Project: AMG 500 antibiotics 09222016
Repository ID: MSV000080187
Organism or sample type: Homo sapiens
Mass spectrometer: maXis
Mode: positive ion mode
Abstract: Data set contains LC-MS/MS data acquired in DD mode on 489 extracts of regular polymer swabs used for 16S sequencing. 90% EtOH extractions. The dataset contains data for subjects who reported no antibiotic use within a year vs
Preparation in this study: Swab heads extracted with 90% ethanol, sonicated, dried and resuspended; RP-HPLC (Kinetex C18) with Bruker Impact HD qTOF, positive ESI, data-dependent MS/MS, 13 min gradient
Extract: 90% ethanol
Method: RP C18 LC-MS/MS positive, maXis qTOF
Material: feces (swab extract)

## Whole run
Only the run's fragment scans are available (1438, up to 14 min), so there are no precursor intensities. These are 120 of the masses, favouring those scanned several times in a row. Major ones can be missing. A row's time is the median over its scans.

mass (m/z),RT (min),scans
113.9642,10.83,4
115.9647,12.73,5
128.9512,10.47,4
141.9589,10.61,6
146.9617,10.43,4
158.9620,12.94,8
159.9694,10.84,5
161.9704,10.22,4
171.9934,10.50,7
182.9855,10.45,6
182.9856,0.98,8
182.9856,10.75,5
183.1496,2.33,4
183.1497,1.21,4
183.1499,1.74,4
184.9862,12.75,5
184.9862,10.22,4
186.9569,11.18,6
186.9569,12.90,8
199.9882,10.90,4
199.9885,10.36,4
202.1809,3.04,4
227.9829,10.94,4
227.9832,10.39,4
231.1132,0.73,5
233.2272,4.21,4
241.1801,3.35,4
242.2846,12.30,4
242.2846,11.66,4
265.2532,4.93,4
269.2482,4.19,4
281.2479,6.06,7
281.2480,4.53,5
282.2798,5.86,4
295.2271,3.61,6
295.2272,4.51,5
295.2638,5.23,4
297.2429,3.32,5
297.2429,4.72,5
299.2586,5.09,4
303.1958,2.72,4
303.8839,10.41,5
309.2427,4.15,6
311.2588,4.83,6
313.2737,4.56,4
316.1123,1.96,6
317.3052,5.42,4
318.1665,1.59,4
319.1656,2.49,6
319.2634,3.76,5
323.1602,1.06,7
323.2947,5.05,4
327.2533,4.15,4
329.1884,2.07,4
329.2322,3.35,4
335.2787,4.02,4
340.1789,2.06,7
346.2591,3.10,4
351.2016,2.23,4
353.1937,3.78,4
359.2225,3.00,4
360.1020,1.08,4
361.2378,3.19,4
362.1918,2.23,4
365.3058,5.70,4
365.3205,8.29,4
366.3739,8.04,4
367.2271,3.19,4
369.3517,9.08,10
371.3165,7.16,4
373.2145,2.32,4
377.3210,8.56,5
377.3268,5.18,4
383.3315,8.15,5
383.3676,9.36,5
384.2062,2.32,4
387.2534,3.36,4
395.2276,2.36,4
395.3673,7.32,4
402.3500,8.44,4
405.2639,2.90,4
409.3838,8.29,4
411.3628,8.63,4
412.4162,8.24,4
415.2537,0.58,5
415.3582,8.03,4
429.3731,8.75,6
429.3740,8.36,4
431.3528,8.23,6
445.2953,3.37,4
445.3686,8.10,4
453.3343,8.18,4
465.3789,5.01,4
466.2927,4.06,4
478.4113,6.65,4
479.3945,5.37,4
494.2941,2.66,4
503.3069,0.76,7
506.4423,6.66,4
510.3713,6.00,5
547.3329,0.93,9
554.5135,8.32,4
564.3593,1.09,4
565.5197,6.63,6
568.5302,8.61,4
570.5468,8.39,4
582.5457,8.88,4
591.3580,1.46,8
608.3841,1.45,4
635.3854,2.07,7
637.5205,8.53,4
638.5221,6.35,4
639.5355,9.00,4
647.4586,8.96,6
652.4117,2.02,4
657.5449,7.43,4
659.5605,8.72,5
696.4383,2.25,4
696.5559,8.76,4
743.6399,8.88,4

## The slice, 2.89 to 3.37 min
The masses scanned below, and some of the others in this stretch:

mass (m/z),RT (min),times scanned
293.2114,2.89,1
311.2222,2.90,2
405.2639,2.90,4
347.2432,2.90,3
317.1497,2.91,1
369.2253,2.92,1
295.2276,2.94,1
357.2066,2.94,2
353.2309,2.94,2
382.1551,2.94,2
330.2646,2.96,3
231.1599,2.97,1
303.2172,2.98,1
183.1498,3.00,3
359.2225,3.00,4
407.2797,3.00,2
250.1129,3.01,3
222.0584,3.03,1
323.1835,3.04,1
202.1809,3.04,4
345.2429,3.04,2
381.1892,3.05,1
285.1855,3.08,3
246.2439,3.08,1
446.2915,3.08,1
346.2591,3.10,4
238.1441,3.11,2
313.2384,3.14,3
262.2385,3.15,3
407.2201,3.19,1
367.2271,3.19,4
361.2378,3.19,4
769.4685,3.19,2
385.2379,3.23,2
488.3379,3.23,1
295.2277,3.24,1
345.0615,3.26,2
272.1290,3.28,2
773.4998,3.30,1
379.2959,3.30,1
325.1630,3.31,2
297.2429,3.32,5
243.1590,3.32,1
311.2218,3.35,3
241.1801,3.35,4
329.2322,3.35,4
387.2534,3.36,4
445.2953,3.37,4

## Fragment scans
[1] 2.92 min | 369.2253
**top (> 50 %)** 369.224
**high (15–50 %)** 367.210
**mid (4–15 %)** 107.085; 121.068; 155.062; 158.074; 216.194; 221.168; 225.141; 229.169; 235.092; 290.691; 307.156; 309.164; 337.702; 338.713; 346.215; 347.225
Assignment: Ion formula C18H34NaO6+; adduct and structure open. Another ion of the same compound would help confirm this.

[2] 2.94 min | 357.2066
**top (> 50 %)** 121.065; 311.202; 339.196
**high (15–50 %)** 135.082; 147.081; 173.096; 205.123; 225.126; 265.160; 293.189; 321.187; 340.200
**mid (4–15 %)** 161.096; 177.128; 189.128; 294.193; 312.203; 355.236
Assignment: Ion formula C22H29O4+; adduct and structure open. Estimated probability 1.00.
Assigned peaks: m/z 339.196 C22H27O3+ (loss of H2O); m/z 321.187 C22H25O2+ (loss of 2 H2O); m/z 311.202 C21H27O2+ (loss of CH2O2); m/z 293.189 C21H25O+ (loss of CH2O2 + H2O); m/z 265.160 C19H21O+ (loss of C3H8O3); m/z 205.123 C13H17O2+ (loss of C9H12O2); m/z 189.128 C13H17O+ (loss of C9H12O3); m/z 177.128 C12H17O+ (loss of C10H12O3); m/z 173.096 C12H13O+ (loss of C10H16O3); m/z 161.096 C11H13O+ (loss of C11H16O3); m/z 147.081 C10H11O+; m/z 135.082 C9H11O+; m/z 121.065 C8H9O+

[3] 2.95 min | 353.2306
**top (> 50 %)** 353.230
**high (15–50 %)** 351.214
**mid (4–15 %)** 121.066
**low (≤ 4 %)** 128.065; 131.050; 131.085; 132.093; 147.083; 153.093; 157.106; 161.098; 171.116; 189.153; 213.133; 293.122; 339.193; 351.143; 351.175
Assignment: Ion formula probably C18H34NaO5+. This scan alone may not settle the call.

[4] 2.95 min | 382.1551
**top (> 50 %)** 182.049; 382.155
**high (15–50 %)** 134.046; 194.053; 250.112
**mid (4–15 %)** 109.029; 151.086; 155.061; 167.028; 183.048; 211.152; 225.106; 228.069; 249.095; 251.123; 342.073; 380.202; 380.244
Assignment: C16H24N5O4S+; most likely C16H23N5O4S as [M+H]+. No structure assigned. Estimated probability 0.75.
Structure candidates for C16H23N5O4S [M+H]+, most likely first: CSc1nc(NCC=C(C)C)c2ncn(C3OC(CO)C(O)C3O)c2n1 38%; C=C(C)CCNc1nc(SC)nc2c1ncn2C1OC(CO)C(O)C1O 8%; CSc1nc2c(NCC=C(C)C)ncnc2n1C1OC(CO)C(O)C1O 4%; something else 50%
Assigned peaks: m/z 382.155 C16H24N5O4S+ precursor; m/z 228.069 C10H14NO3S+ (loss of C6H10N4O); m/z 225.106 C11H17N2OS+ (loss of C5H7N3O3); m/z 211.152 C13H23S+ (loss of C3HN5O4); m/z 183.048 C9H11O2S+ (loss of C7H13N5O2); m/z 167.028 C7H7N2OS+; m/z 151.086 C8H11N2O+; m/z 109.029 C6H5O2+

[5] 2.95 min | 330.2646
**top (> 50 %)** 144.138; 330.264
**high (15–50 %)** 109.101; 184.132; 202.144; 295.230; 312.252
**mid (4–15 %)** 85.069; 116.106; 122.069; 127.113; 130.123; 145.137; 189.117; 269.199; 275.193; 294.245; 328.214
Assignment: Ion formula C18H36NO4+; adduct and structure open. Estimated probability 0.98.
Assigned peaks: m/z 330.264 C18H36NO4+ precursor; m/z 294.245 C18H32NO2+ (loss of 2 H2O); m/z 202.144 C10H20NO3+ (loss of C8H16O); m/z 144.138 C8H18NO+ (loss of C10H18O3); m/z 130.123 C7H16NO+; m/z 127.113 C8H15O+; m/z 109.101 C8H13+

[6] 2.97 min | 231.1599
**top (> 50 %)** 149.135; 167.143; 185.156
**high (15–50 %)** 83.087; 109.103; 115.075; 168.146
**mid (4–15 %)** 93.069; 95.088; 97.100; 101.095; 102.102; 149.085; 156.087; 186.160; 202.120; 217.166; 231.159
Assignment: Ion formula C12H23O4+; adduct and structure open. This scan alone may not settle the call.

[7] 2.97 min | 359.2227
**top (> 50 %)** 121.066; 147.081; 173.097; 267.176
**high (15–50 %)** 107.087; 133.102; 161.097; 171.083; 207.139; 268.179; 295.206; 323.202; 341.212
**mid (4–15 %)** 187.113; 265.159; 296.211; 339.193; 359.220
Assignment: C22H31O4+; most likely C22H30O4 as [M+H]+. No structure assigned. Estimated probability 0.96.
Assigned peaks: m/z 359.220 C22H31O4+ precursor; m/z 341.212 C22H29O3+ (loss of H2O); m/z 323.202 C22H27O2+ (loss of 2 H2O); m/z 295.206 C21H27O+ (loss of CH2O2 + H2O); m/z 267.176 C19H23O+ (loss of C3H8O3); m/z 265.159 C19H21O+; m/z 207.139 C13H19O2+ (loss of C9H12O2); m/z 187.113 C13H15O+ (loss of C9H16O3); m/z 173.097 C12H13O+ (loss of C10H18O3); m/z 161.097 C11H13O+ (loss of C11H18O3); m/z 147.081 C10H11O+; m/z 133.102 C10H13+; m/z 121.066 C8H9O+

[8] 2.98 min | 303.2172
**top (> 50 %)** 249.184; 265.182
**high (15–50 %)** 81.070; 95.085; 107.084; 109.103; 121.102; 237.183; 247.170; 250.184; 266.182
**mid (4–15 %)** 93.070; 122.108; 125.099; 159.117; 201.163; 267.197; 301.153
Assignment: Ion formula C16H31O5+; adduct and structure open.

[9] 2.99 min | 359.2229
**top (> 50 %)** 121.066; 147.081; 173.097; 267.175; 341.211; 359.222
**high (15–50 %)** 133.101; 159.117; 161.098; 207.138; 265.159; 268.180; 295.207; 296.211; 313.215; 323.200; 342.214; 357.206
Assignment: Ion formula C22H31O4+; adduct and structure open. Estimated probability 1.00.
Assigned peaks: m/z 359.222 C22H31O4+ precursor; m/z 341.211 C22H29O3+ (loss of H2O); m/z 323.200 C22H27O2+ (loss of 2 H2O); m/z 313.215 C21H29O2+ (loss of CH2O2); m/z 295.207 C21H27O+ (loss of CH2O2 + H2O); m/z 267.175 C19H23O+ (loss of C3H8O3); m/z 265.159 C19H21O+; m/z 207.138 C13H19O2+ (loss of C9H12O2); m/z 173.097 C12H13O+ (loss of C10H18O3); m/z 159.117 C12H15+; m/z 147.081 C10H11O+; m/z 133.101 C10H13+; m/z 121.066 C8H9O+

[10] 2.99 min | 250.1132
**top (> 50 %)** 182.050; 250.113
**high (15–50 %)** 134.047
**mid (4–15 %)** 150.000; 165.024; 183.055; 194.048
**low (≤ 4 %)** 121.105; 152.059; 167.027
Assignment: Ion formula probably C11H16N5S+. This scan alone may not settle the call. Estimated probability 0.65.
Structure candidates for C11H15N5S [M+H]+, most likely first: N-(3-methylbut-2-enyl)-2-methylsulfanyl-7H-purin-6-amine, CSc1nc(NCC=C(C)C)c2[nH]cnc2n1 22%; something else 78%
Assigned peaks: m/z 250.113 C11H16N5S+ precursor; m/z 182.050 C6H8N5S+ (loss of C5H8); m/z 134.047 C5H4N5+ (loss of C6H12S)

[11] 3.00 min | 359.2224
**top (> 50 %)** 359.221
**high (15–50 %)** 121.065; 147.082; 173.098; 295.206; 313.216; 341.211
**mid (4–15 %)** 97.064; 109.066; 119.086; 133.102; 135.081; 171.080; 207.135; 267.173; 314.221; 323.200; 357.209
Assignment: Ion formula C22H31O4+; adduct and structure open. Estimated probability 1.00.
Assigned peaks: m/z 359.221 C22H31O4+ precursor; m/z 341.211 C22H29O3+ (loss of H2O); m/z 323.200 C22H27O2+ (loss of 2 H2O); m/z 313.216 C21H29O2+ (loss of CH2O2); m/z 295.206 C21H27O+ (loss of CH2O2 + H2O); m/z 267.173 C19H23O+ (loss of C3H8O3); m/z 171.080 C12H11O+ (loss of C10H20O3); m/z 147.082 C10H11O+; m/z 135.081 C9H11O+; m/z 133.102 C10H13+; m/z 121.065 C8H9O+; m/z 119.086 C9H11+; m/z 109.066 C7H9O+; m/z 97.064 C6H9O+

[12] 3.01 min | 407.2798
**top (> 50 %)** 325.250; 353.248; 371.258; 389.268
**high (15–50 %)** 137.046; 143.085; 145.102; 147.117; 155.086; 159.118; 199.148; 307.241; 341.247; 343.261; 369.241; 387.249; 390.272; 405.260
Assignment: Ion formula C24H39O5+; adduct and structure open. Estimated probability 1.00.
Assigned peaks: m/z 389.268 C24H37O4+ (loss of H2O); m/z 371.258 C24H35O3+ (loss of 2 H2O); m/z 353.248 C24H33O2+ (loss of 3 H2O); m/z 341.247 C23H33O2+; m/z 307.241 C23H31+; m/z 199.148 C15H19+; m/z 155.086 C12H11+; m/z 147.117 C11H15+; m/z 145.102 C11H13+; m/z 143.085 C11H11+; m/z 137.046 C4H9O5+

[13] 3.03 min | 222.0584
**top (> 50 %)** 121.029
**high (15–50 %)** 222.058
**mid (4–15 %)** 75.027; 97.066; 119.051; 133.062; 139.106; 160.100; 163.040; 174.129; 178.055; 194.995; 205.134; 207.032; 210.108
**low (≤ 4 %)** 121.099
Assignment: Ranked ion formulas (unconfirmed): C11H12NO2S+, score 0.20. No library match.

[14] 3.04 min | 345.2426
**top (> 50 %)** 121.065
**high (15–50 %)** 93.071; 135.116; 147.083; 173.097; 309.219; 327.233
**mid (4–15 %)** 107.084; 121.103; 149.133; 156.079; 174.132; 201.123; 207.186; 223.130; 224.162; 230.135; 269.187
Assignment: C22H33O3+; most likely C22H32O3 as [M+H]+. No structure assigned.

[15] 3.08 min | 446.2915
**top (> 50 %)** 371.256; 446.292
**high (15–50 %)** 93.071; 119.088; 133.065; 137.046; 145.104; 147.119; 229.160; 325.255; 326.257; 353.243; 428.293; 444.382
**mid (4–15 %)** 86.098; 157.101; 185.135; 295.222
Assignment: Ion formula probably C26H40NO5+.

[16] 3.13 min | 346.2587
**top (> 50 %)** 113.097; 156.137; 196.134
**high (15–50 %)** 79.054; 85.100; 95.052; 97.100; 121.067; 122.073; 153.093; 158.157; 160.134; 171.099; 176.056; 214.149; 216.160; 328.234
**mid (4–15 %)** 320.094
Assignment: Ion formula probably C18H36NO5+. This spectrum alone may not be enough to confirm it. Some main peaks are unassigned, so the spectrum may be mixed.

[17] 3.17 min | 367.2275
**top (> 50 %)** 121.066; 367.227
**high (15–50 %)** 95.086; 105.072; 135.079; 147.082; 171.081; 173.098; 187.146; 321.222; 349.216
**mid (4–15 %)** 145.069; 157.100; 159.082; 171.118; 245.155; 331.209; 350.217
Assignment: Ion formula C24H31O3+; adduct and structure open. Estimated probability 1.00. Class: Steroids and steroid derivatives.
Assigned peaks: m/z 367.227 C24H31O3+ precursor; m/z 349.216 C24H29O2+ (loss of H2O); m/z 321.222 C23H29O+ (loss of CH2O2); m/z 245.155 C16H21O2+ (loss of C8H10O); m/z 171.118 C13H15+ (loss of C11H16O3); m/z 171.081 C12H11O+ (loss of C12H20O2); m/z 159.082 C11H11O+; m/z 147.082 C10H11O+; m/z 121.066 C8H9O+; m/z 95.086 C7H11+

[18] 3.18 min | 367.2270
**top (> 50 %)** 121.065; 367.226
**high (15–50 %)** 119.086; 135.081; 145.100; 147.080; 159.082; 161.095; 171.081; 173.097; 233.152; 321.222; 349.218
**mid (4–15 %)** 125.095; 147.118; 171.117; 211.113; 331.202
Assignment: Ion formula C24H31O3+; adduct and structure open. Estimated probability 1.00. Class: Steroids and steroid derivatives.
Assigned peaks: m/z 367.226 C24H31O3+ precursor; m/z 349.218 C24H29O2+ (loss of H2O); m/z 321.222 C23H29O+ (loss of CH2O2); m/z 211.113 C15H15O+ (loss of C9H16O2); m/z 173.097 C12H13O+ (loss of C12H18O2); m/z 171.117 C13H15+ (loss of C11H16O3); m/z 171.081 C12H11O+ (loss of C12H20O2); m/z 147.118 C11H15+; m/z 147.080 C10H11O+; m/z 135.081 C9H11O+; m/z 121.065 C8H9O+; m/z 119.086 C9H11+

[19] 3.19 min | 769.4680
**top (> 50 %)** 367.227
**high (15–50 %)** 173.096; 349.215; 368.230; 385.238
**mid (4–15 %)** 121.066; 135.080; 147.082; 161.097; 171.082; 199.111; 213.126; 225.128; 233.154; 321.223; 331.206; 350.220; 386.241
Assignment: Ion formula probably C48H65O8+. Estimated probability 0.82.
Assigned peaks: m/z 385.238 C24H33O4+; m/z 367.227 C24H31O3+; m/z 349.215 C24H29O2+; m/z 331.206 C24H27O+; m/z 321.223 C23H29O+; m/z 233.154 C15H21O2+; m/z 225.128 C16H17O+; m/z 199.111 C14H15O+; m/z 173.096 C12H13O+; m/z 171.082 C12H11O+; m/z 161.097 C11H13O+; m/z 147.082 C10H11O+; m/z 135.080 C9H11O+; m/z 121.066 C8H9O+

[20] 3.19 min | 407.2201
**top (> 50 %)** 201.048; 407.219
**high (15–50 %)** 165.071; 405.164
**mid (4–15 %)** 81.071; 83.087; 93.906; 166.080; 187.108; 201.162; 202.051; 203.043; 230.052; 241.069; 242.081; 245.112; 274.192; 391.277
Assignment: Ion formula probably C24H32NaO4+.

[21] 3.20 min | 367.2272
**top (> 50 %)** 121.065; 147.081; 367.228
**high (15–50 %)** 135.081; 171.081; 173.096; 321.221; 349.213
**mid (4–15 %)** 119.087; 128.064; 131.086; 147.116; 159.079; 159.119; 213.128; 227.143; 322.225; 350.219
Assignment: Ion formula C24H31O3+; adduct and structure open. May be an in-source fragment. Estimated probability 1.00.
Assigned peaks: m/z 321.221 C23H29O+ (loss of CH2O2); m/z 227.143 C16H19O+ (loss of C8H12O2); m/z 213.128 C15H17O+ (loss of C9H14O2); m/z 173.096 C12H13O+ (loss of C12H18O2); m/z 171.081 C12H11O+ (loss of C12H20O2); m/z 147.081 C10H11O+; m/z 135.081 C9H11O+; m/z 131.086 C10H11+; m/z 121.065 C8H9O+

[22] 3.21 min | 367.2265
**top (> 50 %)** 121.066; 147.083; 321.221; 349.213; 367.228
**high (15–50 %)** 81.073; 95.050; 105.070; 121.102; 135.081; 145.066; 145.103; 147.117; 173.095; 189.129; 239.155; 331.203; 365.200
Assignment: Ion formula probably C24H31O3+. May be an in-source fragment.

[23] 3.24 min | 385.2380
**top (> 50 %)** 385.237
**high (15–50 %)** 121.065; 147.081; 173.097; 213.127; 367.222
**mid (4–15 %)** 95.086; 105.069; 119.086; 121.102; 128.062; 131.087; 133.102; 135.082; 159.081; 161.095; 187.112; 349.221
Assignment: Ion formula C24H33O4+; adduct and structure open. Estimated probability 1.00.
Assigned peaks: m/z 385.237 C24H33O4+ precursor; m/z 213.127 C15H17O+ (loss of C9H16O3); m/z 187.112 C13H15O+ (loss of C11H18O3); m/z 173.097 C12H13O+; m/z 159.081 C11H11O+; m/z 147.081 C10H11O+; m/z 135.082 C9H11O+; m/z 133.102 C10H13+; m/z 128.062 C10H8+•; m/z 121.102 C9H13+; m/z 121.065 C8H9O+; m/z 119.086 C9H11+; m/z 95.086 C7H11+

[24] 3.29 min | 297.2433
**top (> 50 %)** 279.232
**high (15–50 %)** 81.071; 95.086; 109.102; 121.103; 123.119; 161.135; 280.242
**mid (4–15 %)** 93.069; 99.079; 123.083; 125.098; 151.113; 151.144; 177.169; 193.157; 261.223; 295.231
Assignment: Ion formula C18H33O3+; adduct and structure open. Estimated probability 1.00.
Assigned peaks: m/z 279.232 C18H31O2+ (loss of H2O); m/z 261.223 C18H29O+ (loss of 2 H2O); m/z 151.113 C10H15O+ (loss of C8H18O2); m/z 109.102 C8H13+ (loss of C10H20O3); m/z 95.086 C7H11+; m/z 93.069 C7H9+; m/z 81.071 C6H9+

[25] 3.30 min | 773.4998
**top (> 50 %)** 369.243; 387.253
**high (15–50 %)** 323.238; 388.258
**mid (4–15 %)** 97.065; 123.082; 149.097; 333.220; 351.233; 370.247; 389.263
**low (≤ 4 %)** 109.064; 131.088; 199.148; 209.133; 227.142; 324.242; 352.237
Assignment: Ion formula C48H69O8+; adduct and structure open. Estimated probability 0.93.
Assigned peaks: m/z 387.253 C24H35O4+; m/z 369.243 C24H33O3+; m/z 351.233 C24H31O2+; m/z 333.220 C24H29O+; m/z 323.238 C23H31O+; m/z 149.097 C10H13O+; m/z 97.065 C6H9O+

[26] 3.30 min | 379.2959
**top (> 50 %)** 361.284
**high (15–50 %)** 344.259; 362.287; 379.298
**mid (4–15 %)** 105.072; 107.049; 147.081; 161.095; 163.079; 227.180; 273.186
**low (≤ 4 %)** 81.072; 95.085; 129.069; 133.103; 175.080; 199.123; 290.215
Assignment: Ion formula probably C22H39N2O3+. This scan alone may not settle the call. Estimated probability 0.72.
Assigned peaks: m/z 379.298 C22H39N2O3+ precursor; m/z 361.284 C22H37N2O2+ (loss of H2O); m/z 344.259 C22H34NO2+ (loss of H2O + NH3); m/z 147.081 C10H11O+; m/z 107.049 C7H7O+

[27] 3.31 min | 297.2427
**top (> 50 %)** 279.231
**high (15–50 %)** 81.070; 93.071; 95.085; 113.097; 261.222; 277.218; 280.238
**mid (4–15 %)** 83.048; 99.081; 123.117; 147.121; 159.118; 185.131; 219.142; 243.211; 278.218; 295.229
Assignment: Ion formula C18H33O3+; adduct and structure open.

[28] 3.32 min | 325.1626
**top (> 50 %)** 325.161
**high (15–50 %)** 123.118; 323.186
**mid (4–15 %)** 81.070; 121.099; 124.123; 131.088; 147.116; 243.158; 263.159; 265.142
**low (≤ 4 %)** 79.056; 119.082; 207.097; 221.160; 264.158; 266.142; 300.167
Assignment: Ion formula probably C15H26NaO6+.

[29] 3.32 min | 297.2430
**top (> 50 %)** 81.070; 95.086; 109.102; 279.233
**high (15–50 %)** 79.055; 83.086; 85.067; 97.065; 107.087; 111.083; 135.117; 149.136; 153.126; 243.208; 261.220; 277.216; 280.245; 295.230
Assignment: Ion formula C18H33O3+; adduct and structure open. Estimated probability 1.00.
Assigned peaks: m/z 279.233 C18H31O2+ (loss of H2O); m/z 135.117 C10H15+ (loss of C8H18O3); m/z 109.102 C8H13+ (loss of C10H20O3); m/z 107.087 C8H11+ (loss of C10H22O3); m/z 97.065 C6H9O+; m/z 95.086 C7H11+; m/z 83.086 C6H11+; m/z 81.070 C6H9+; m/z 79.055 C6H7+

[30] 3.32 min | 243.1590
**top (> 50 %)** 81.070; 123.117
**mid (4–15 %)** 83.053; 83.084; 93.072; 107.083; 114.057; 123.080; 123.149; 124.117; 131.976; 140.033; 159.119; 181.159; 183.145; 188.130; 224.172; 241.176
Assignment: Ion formula probably C13H23O4+. Estimated probability 0.70.
Assigned peaks: m/z 181.159 C12H21O+ (loss of CH2O3); m/z 123.117 C9H15+ (loss of C4H8O4); m/z 81.070 C6H9+ (loss of C7H14O4)

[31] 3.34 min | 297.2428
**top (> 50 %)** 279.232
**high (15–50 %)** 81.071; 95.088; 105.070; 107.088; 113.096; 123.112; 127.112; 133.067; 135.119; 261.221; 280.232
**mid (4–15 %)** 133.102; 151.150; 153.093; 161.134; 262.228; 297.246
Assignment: Ion formula C18H33O3+; adduct and structure open. Estimated probability 1.00.
Assigned peaks: m/z 297.246 C18H33O3+ precursor; m/z 279.232 C18H31O2+ (loss of H2O); m/z 262.228 C18H30O+•; m/z 261.221 C18H29O+ (loss of 2 H2O); m/z 133.102 C10H13+; m/z 127.112 C8H15O+ (loss of C10H18O2); m/z 113.096 C7H13O+ (loss of C11H20O2); m/z 105.070 C8H9+

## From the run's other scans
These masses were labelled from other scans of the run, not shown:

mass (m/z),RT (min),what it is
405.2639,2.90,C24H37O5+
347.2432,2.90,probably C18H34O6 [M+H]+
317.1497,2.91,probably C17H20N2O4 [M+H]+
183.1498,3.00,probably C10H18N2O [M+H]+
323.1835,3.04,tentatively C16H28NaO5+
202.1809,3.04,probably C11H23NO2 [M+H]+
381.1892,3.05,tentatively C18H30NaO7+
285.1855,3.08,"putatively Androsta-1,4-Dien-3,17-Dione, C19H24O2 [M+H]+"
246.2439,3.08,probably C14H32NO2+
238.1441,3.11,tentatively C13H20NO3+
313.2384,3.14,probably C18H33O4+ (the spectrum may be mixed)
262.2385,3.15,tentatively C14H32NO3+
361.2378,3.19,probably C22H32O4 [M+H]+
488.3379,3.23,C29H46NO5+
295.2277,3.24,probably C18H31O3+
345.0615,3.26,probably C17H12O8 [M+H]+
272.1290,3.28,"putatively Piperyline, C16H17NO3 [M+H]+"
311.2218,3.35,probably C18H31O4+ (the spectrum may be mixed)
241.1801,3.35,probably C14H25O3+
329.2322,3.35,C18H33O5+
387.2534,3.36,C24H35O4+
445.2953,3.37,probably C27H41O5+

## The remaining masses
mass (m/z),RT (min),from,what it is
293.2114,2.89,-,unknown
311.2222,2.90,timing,probably [M+H-2H2O]+ of the molecule that gives 347.2432 (C18H34O6)
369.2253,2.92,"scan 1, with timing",probably [M+Na]+ of the molecule that gives 347.2432 (C18H34O6)
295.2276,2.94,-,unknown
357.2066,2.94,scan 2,C22H29O4+
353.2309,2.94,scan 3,tentatively C18H34NaO5+
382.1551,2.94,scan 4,probably C16H23N5O4S [M+H]+
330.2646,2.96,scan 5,C18H36NO4+
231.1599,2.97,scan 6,probably C12H23O4+
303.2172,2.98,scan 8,probably C16H31O5+
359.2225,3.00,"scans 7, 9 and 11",probably C22H30O4 [M+H]+
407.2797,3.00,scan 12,C24H39O5+
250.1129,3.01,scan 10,tentatively C11H16N5S+
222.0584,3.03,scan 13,unknown
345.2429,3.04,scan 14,probably C22H32O3 [M+H]+
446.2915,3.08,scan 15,tentatively C26H40NO5+
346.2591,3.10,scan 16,tentatively C18H36NO5+ (the spectrum may be mixed)
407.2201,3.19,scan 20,tentatively C24H32NaO4+
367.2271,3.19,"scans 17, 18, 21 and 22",C24H31O3+
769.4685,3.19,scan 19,tentatively C48H65O8+
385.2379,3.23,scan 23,C24H33O4+
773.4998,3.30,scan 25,C48H69O8+
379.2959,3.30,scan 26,tentatively C22H39N2O3+
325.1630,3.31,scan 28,tentatively C15H26NaO6+
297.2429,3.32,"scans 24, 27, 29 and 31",C18H33O3+
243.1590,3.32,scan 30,tentatively C13H23O4+

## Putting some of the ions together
- At 2.90 min, 3 masses probably come from one molecule, C18H34O6: 347.2432 [M+H]+, 369.2253 [M+Na]+ and 311.2222 [M+H-2H2O]+.